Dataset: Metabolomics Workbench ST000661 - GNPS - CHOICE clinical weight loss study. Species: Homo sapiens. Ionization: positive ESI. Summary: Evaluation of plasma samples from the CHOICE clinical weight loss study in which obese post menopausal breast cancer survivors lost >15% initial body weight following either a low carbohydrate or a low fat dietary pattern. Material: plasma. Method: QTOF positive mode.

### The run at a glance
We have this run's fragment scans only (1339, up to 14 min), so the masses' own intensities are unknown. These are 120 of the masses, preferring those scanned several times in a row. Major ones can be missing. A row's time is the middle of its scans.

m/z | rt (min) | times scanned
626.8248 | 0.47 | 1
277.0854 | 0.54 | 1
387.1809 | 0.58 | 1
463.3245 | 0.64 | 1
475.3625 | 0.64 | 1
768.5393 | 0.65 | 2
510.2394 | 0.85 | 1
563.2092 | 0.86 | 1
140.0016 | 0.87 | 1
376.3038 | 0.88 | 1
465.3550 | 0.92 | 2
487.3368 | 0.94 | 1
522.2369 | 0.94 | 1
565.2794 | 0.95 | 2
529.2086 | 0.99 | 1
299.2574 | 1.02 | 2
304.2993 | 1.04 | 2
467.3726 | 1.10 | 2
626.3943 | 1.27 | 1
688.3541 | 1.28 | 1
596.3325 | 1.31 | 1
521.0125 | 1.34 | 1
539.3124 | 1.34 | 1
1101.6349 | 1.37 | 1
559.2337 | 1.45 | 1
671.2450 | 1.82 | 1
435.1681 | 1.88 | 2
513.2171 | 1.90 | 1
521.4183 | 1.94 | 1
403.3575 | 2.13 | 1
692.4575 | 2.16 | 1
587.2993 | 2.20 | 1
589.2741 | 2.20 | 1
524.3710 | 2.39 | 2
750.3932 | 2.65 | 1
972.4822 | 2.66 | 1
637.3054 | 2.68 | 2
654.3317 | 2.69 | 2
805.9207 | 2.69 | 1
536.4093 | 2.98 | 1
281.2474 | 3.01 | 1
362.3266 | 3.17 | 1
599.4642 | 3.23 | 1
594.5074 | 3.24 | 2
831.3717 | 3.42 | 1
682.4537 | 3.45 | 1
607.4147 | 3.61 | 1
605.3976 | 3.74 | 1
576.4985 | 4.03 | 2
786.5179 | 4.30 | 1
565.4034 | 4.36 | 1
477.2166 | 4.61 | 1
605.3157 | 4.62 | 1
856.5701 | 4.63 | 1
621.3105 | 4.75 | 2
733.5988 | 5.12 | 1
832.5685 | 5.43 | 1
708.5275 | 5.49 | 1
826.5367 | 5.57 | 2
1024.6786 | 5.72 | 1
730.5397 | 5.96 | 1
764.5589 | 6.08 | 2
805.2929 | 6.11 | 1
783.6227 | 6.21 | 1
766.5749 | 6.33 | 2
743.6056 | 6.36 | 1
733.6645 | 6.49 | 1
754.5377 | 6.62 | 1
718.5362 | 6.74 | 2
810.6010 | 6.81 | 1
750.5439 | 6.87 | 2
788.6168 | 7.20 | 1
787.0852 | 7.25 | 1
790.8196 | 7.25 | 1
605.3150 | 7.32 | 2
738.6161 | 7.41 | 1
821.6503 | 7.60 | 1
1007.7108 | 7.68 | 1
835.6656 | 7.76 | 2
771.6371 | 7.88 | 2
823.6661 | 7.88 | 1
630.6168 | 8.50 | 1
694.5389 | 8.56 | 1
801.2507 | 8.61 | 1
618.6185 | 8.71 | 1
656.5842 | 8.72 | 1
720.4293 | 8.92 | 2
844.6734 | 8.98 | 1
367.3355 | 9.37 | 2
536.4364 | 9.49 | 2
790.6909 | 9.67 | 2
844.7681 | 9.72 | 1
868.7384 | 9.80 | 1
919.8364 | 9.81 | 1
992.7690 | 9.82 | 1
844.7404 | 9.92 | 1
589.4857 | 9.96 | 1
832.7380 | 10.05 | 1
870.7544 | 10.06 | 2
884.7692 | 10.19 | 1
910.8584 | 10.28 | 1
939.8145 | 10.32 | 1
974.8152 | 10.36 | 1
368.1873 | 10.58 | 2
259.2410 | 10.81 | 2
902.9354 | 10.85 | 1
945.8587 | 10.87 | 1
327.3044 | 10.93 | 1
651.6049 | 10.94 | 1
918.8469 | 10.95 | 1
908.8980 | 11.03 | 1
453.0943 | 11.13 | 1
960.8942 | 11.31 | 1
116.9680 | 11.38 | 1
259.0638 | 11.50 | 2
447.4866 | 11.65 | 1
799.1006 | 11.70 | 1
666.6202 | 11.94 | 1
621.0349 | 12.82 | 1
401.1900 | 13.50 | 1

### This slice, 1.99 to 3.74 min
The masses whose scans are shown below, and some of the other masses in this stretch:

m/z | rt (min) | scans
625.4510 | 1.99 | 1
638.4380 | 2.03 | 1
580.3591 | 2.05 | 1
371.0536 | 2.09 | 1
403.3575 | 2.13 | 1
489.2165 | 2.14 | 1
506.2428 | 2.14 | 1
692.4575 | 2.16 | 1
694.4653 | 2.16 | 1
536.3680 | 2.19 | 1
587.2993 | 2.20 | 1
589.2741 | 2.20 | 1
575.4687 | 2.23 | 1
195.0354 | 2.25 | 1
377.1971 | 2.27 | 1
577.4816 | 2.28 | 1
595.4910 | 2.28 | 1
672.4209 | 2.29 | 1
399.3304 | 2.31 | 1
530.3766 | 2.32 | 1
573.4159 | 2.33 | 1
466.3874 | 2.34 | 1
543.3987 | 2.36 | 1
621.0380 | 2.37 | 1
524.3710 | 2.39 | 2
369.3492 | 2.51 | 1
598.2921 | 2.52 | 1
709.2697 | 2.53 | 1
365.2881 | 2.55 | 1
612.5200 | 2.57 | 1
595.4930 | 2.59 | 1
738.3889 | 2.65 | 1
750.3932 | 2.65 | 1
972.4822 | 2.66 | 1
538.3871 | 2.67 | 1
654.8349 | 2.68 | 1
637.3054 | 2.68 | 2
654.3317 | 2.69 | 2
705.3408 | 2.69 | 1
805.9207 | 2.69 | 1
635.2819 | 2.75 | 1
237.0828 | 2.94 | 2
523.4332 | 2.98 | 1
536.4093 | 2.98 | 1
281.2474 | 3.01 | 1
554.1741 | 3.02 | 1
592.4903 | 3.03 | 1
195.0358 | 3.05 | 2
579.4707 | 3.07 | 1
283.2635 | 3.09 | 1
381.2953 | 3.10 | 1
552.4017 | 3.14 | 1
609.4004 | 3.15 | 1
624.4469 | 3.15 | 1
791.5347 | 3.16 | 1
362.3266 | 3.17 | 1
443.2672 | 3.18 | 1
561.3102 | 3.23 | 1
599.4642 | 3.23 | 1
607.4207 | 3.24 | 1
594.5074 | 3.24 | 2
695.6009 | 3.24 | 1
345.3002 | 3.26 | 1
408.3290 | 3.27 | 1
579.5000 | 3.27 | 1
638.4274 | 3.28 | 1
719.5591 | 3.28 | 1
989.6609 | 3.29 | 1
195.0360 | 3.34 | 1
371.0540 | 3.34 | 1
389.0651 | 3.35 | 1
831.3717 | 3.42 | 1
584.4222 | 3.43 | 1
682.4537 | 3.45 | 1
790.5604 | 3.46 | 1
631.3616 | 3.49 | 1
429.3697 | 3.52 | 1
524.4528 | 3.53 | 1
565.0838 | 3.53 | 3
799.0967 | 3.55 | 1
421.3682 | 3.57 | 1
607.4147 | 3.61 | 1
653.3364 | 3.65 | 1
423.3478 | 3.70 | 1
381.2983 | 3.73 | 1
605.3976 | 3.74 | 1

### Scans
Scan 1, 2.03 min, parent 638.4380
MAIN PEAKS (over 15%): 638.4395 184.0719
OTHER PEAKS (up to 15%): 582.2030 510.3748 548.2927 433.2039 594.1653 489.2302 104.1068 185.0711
Ion formula probably C32H65NO9P+. This scan alone may not settle the call.

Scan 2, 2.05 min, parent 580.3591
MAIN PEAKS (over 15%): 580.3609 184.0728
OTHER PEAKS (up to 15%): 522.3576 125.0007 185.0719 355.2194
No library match. Ranked ion formulas (unconfirmed): C28H55NO9P+, score 0.30.

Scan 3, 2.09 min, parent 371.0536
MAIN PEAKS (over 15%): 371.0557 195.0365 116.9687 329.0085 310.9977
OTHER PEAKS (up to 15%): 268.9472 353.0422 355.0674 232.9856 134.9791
Likely metal adduct ion. Estimated probability 0.78.

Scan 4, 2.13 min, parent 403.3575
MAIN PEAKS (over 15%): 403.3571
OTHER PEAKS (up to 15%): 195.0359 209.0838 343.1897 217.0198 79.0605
Ion formula probably C27H47O2+. May be an in-source fragment.

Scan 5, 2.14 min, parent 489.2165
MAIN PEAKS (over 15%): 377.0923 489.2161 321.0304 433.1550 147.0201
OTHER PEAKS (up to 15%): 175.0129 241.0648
Ion formula probably C23H39O7P2+. Another ion of the same compound would help confirm this. Estimated probability 0.80.
Fragment ions: m/z 147.0201 C5H8O3P+ | m/z 321.0304 C11H15O7P2+ | m/z 377.0923 C15H23O7P2+ | m/z 433.1550 C19H31O7P2+ loss of C4H8 | m/z 489.2161 C23H39O7P2+ (precursor)

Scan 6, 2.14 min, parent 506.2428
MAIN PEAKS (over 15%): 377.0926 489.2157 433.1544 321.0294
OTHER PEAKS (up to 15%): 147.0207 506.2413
Likely formula C23H38O7P2 ([M+NH4]+, ion C23H42NO7P2+). Estimated probability 0.81.
Fragment ions: m/z 147.0207 C5H8O3P+ | m/z 321.0294 C11H15O7P2+ | m/z 377.0926 C15H23O7P2+ | m/z 433.1544 C19H31O7P2+ loss of C4H11N | m/z 489.2157 C23H39O7P2+ loss of NH3 | m/z 506.2413 C23H42NO7P2+ (precursor)
Chance of each structure for C23H38O7P2 [M+NH4]+: CC(C)(C)c1cc(C(C)(C)C)c(OP2OCC3(CO2)COP(=O)(O)OC3)c(C(C)(C)C)c1 (in silico) 0.18 | something else 0.82

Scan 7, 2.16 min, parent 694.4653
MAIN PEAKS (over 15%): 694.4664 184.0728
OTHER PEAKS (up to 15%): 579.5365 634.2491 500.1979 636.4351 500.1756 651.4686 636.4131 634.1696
Ion formula probably C35H69NO10P+. Estimated probability 0.58.
Fragment ions: m/z 184.0728 C5H15NO4P+ | m/z 694.4664 C35H69NO10P+ (precursor)

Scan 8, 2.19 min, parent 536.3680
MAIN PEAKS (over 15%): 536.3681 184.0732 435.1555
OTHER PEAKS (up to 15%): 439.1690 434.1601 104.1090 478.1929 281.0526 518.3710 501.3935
Ion formula C27H55NO7P+; adduct and structure open. This scan alone may not settle the call.

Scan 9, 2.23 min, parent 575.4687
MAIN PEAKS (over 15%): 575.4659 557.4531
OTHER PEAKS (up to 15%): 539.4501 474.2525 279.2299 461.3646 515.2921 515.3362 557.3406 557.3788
Ion formula probably C36H63O5+. This scan alone may not settle the call.

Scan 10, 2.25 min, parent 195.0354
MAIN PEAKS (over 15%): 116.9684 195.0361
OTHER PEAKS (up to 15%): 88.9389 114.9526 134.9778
Likely inorganic or metal-containing ion. Estimated probability 0.80.

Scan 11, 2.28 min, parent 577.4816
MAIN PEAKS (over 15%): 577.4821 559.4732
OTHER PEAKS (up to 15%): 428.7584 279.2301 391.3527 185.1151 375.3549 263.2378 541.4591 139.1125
Likely formula C36H64O5 ([M+H]+, ion C36H65O5+). Estimated probability 0.76.
Fragment ions: m/z 139.1125 C9H15O+ | m/z 263.2378 C18H31O+ | m/z 541.4591 C36H61O3+ loss of 2 H2O | m/z 559.4732 C36H63O4+ loss of H2O | m/z 577.4821 C36H65O5+ (precursor)

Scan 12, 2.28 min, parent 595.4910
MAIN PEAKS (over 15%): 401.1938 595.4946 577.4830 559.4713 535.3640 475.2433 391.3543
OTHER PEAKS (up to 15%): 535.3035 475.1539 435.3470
Ion formula probably C36H67O6+. This scan alone may not settle the call.

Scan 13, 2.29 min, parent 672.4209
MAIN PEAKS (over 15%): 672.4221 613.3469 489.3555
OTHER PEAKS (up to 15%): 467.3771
Ion formula probably C33H64NNaO9P+. Estimated probability 0.65.
Fragment ions: m/z 613.3469 C30H55NaO9P+ loss of C3H9N | m/z 672.4221 C33H64NNaO9P+ (precursor)

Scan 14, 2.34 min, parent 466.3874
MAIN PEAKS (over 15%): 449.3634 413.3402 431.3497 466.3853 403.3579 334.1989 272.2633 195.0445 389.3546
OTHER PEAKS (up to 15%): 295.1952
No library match. No formula scored well. Mass differences fit H2O + NH3 to 431.3497.

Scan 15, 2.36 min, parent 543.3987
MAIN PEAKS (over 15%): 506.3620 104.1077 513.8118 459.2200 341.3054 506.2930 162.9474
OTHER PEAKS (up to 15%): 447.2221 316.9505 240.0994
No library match. No formula scored well. By mass alone: 104.1077 C5H14NO+. Possible markers: 104.1077 (choline).

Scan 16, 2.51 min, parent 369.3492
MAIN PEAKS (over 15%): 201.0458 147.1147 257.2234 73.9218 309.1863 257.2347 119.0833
Ion formula probably C27H45+. May be an in-source fragment.

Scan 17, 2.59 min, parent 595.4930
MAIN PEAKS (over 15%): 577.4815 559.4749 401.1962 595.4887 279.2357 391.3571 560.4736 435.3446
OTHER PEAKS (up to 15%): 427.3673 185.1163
Likely formula C36H66O6 ([M+H]+, ion C36H67O6+). Estimated probability 0.84.
Fragment ions: m/z 391.3571 C26H47O2+ | m/z 559.4749 C36H63O4+ loss of 2 H2O | m/z 577.4815 C36H65O5+ loss of H2O | m/z 595.4887 C36H67O6+ (precursor)
Chance of each structure for C36H66O6 [M+H]+: CCCCCCC(O)CC=CCCCCCCC(C(=O)O)C(=CCC(O)CCCCCC)CCCCCCCC(=O)O 0.05 | CCCCCCC(O)CC=CCCCCCCC(C(=O)O)C(=CCCCCCCCCO)CCCCCCCC(=O)O 0.04 | something else 0.91

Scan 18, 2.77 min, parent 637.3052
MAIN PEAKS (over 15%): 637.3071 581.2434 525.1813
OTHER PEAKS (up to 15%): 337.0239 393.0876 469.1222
Ion formula probably C33H51O8P2+. Another ion of the same compound would help confirm this. Estimated probability 0.76.
Fragment ions: m/z 337.0239 C11H15O8P2+ | m/z 393.0876 C15H23O8P2+ | m/z 525.1813 C25H35O8P2+ | m/z 581.2434 C29H43O8P2+ loss of C4H8 | m/z 637.3071 C33H51O8P2+ (precursor)

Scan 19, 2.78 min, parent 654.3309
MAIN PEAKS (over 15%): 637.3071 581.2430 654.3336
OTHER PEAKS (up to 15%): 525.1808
[M+NH4]+ of C33H50O8P2; best candidate, uncertain: CC(C)(C)c1ccc(OP2(=O)OCC3(CO2)COP(=O)(Oc2ccc(C(C)(C)C)cc2C(C)(C)C)OC3)c(C(C)(C)C)c1. Estimated probability 0.63.
Fragment ions: m/z 525.1808 C25H35O8P2+ | m/z 581.2430 C29H43O8P2+ loss of C4H11N | m/z 637.3071 C33H51O8P2+ loss of NH3 | m/z 654.3336 C33H54NO8P2+ (precursor)
Chance of each structure for C33H50O8P2 [M+NH4]+: CC(C)(C)c1ccc(OP2(=O)OCC3(CO2)COP(=O)(Oc2ccc(C(C)(C)C)cc2C(C)(C)C)OC3)c(C(C)(C)C)c1 0.63 | something else 0.37

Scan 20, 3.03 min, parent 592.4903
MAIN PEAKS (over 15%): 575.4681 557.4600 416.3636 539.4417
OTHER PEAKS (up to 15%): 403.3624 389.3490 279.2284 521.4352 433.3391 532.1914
Likely formula C36H62O5 ([M+NH4]+, ion C36H66NO5+). Estimated probability 0.73.
Fragment ions: m/z 416.3636 C28H48O2+• | m/z 521.4352 C36H57O2+ | m/z 557.4600 C36H61O4+ loss of H2O + NH3 | m/z 575.4681 C36H63O5+ loss of NH3

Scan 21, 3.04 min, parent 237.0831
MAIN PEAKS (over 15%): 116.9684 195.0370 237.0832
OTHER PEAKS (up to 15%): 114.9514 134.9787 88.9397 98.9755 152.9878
Likely inorganic or metal-containing ion. Estimated probability 0.93.

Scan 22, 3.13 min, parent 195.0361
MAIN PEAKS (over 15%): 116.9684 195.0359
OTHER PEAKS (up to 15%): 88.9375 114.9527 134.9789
Likely inorganic or metal-containing ion. Estimated probability 0.80.

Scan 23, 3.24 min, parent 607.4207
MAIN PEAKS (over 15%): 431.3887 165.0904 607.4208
Likely formula C35H58O8 ([M+H]+, ion C35H59O8+). Estimated probability 0.88.
Fragment ions: m/z 165.0904 C10H13O2+ | m/z 431.3887 C29H51O2+ | m/z 607.4208 C35H59O8+ (precursor)

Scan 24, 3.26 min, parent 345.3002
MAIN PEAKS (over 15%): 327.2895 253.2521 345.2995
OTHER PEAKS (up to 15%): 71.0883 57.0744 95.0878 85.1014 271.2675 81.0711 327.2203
Tentatively the lipid MG 17:0 (C20H40O4, [M+H]+). This scan alone may not settle the call. Estimated probability 0.58.
Fragment ions: m/z 85.1014 C6H13+ | m/z 253.2521 C17H33O+ loss of C3H8O3 | m/z 327.2895 C20H39O3+ loss of H2O | m/z 345.2995 C20H41O4+ (precursor)

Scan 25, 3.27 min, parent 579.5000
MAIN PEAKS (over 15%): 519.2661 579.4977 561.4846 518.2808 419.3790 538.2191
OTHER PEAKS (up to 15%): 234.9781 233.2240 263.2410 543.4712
Ion formula probably C36H67O5+. This scan alone may not settle the call.

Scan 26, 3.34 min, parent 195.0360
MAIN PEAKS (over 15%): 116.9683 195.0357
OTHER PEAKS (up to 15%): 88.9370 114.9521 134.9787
Likely inorganic or metal-containing ion. Estimated probability 0.80.

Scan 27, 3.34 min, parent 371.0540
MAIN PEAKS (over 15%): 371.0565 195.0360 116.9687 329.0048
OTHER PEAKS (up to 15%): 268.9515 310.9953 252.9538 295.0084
Likely metal adduct ion. Estimated probability 0.78.

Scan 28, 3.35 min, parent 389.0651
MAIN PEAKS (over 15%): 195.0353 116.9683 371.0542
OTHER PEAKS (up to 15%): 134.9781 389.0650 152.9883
Possibly a dimer of the ion at 195.0353. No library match. No formula scored well. Mass differences fit H2O to 371.0542.

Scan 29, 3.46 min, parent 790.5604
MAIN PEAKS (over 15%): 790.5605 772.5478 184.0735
Likely the lipid PC 34:2;O2 (C42H80NO10P, [M+H]+). Estimated probability 0.72.
Fragment ions: m/z 184.0735 C5H15NO4P+ | m/z 772.5478 C42H79NO9P+ loss of H2O | m/z 790.5605 C42H81NO10P+ (precursor)

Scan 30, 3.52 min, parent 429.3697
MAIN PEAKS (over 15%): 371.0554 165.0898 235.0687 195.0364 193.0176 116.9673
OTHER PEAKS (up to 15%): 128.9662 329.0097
Ion formula probably C29H49O2+. This scan alone may not settle the call. Much of the strong signal is not assigned to this ion.

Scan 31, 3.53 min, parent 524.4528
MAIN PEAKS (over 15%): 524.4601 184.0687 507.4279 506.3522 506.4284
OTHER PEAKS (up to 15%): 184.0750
Ion formula probably C28H62NO7+. This scan alone may not settle the call.

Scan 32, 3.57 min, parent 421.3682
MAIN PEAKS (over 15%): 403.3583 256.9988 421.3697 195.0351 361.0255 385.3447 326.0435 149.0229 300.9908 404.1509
Likely formula C27H48O3 ([M+H]+, ion C27H49O3+).

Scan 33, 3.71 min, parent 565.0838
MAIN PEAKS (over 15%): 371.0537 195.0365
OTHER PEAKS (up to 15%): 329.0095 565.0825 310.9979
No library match. Ranked ion formulas (unconfirmed): C16H27N2O16P2+, score 0.36.

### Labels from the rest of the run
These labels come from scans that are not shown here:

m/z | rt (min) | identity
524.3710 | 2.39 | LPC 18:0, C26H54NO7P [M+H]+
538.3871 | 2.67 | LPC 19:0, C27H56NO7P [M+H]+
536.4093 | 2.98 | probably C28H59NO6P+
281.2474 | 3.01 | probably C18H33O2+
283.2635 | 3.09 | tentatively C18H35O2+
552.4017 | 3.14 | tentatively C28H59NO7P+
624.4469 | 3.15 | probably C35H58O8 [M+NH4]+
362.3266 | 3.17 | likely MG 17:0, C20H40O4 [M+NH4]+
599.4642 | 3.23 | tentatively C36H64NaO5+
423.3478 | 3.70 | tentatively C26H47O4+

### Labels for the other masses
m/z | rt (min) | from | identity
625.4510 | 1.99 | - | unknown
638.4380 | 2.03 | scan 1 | tentatively C32H65NO9P+
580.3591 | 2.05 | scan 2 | unknown
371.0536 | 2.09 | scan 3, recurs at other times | probably a metal adduct ion (perhaps background, or a peak's tail)
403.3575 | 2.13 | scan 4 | tentatively C27H47O2+
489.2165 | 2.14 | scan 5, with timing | probably [M+H]+ of the molecule that gives 506.2428 (C23H38O7P2)
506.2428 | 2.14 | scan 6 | probably C23H38O7P2 [M+NH4]+
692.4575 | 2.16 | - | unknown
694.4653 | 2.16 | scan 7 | tentatively C35H69NO10P+
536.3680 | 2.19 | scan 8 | probably C27H55NO7P+
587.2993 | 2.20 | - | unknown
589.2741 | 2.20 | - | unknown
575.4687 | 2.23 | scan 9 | tentatively C36H63O5+
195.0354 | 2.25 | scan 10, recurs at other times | probably an inorganic or metal-containing ion (perhaps background, or a peak's tail)
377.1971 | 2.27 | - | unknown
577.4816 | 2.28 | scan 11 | probably C36H64O5 [M+H]+
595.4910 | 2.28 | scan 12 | tentatively C36H67O6+
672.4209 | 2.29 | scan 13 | tentatively C33H64NNaO9P+
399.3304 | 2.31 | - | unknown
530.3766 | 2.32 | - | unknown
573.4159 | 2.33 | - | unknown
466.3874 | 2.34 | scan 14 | unknown
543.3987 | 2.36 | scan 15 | unknown
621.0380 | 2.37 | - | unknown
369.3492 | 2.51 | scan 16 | tentatively C27H45+
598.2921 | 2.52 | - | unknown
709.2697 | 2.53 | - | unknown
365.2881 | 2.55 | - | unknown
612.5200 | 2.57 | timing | probably [M+NH4]+ of the molecule that gives 595.4930 (C36H66O6)
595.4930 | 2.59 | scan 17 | probably C36H66O6 [M+H]+
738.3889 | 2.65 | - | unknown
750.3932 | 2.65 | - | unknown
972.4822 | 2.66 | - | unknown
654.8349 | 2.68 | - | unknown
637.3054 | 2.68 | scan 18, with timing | probably [M+H]+ of the molecule that gives 654.3317 (C33H50O8P2), usually a lab contaminant
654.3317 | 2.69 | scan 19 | tentatively CC(C)(C)c1ccc(OP2(=O)OCC3(CO2)COP(=O)(Oc2ccc(C(C)(C)C)cc2C(C)(C)C)OC3)c(C(C)(C)C)c1, C33H50O8P2 [M+NH4]+, usually a lab contaminant
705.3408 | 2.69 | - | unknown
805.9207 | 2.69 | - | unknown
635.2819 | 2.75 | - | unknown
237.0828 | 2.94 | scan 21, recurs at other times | probably an inorganic or metal-containing ion (perhaps background, or a peak's tail)
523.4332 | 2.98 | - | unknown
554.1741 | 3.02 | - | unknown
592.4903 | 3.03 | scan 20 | probably C36H62O5 [M+NH4]+
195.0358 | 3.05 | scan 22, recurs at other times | probably an inorganic or metal-containing ion (perhaps background, or a peak's tail)
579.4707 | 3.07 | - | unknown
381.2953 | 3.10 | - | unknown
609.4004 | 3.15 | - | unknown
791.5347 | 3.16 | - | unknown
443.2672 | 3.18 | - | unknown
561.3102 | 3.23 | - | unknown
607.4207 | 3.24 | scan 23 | probably C35H58O8 [M+H]+
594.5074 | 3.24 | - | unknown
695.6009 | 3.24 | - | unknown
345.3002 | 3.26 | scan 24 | tentatively MG 17:0, C20H40O4 [M+H]+
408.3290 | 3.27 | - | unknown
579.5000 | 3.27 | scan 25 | tentatively C36H67O5+
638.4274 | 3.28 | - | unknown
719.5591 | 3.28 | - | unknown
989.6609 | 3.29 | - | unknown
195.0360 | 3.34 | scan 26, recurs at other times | probably an inorganic or metal-containing ion (perhaps background, or a peak's tail)
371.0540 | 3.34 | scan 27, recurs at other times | probably a metal adduct ion (perhaps background, or a peak's tail)
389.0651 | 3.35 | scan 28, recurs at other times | unknown (perhaps background, or a peak's tail)
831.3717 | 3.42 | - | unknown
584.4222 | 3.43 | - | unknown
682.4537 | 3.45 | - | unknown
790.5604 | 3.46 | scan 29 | likely PC 34:2;O2, C42H80NO10P [M+H]+
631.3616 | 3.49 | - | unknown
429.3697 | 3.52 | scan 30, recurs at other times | tentatively C29H49O2+ (the spectrum may be mixed) (perhaps background, or a peak's tail)
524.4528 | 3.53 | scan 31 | tentatively C28H62NO7+
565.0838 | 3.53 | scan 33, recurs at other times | unknown (perhaps background, or a peak's tail)
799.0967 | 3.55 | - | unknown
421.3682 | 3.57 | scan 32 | probably C27H48O3 [M+H]+
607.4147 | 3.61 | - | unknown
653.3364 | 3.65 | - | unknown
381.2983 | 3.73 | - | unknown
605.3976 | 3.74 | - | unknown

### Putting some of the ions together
- At 2.14 min, 2 masses probably come from one molecule, C23H38O7P2: 506.2428 [M+NH4]+ and 489.2165 [M+H]+.
- At 2.59 min, 2 masses probably come from one molecule, C36H66O6: 595.4930 [M+H]+ and 612.5200 [M+NH4]+.
- At 2.69 min, 2 masses probably come from one molecule, tentatively CC(C)(C)c1ccc(OP2(=O)OCC3(CO2)COP(=O)(Oc2ccc(C(C)(C)C)cc2C(C)(C)C)OC3)c(C(C)(C)C)c1 (C33H50O8P2), usually a lab contaminant: 654.3317 [M+NH4]+ and 637.3054 [M+H]+.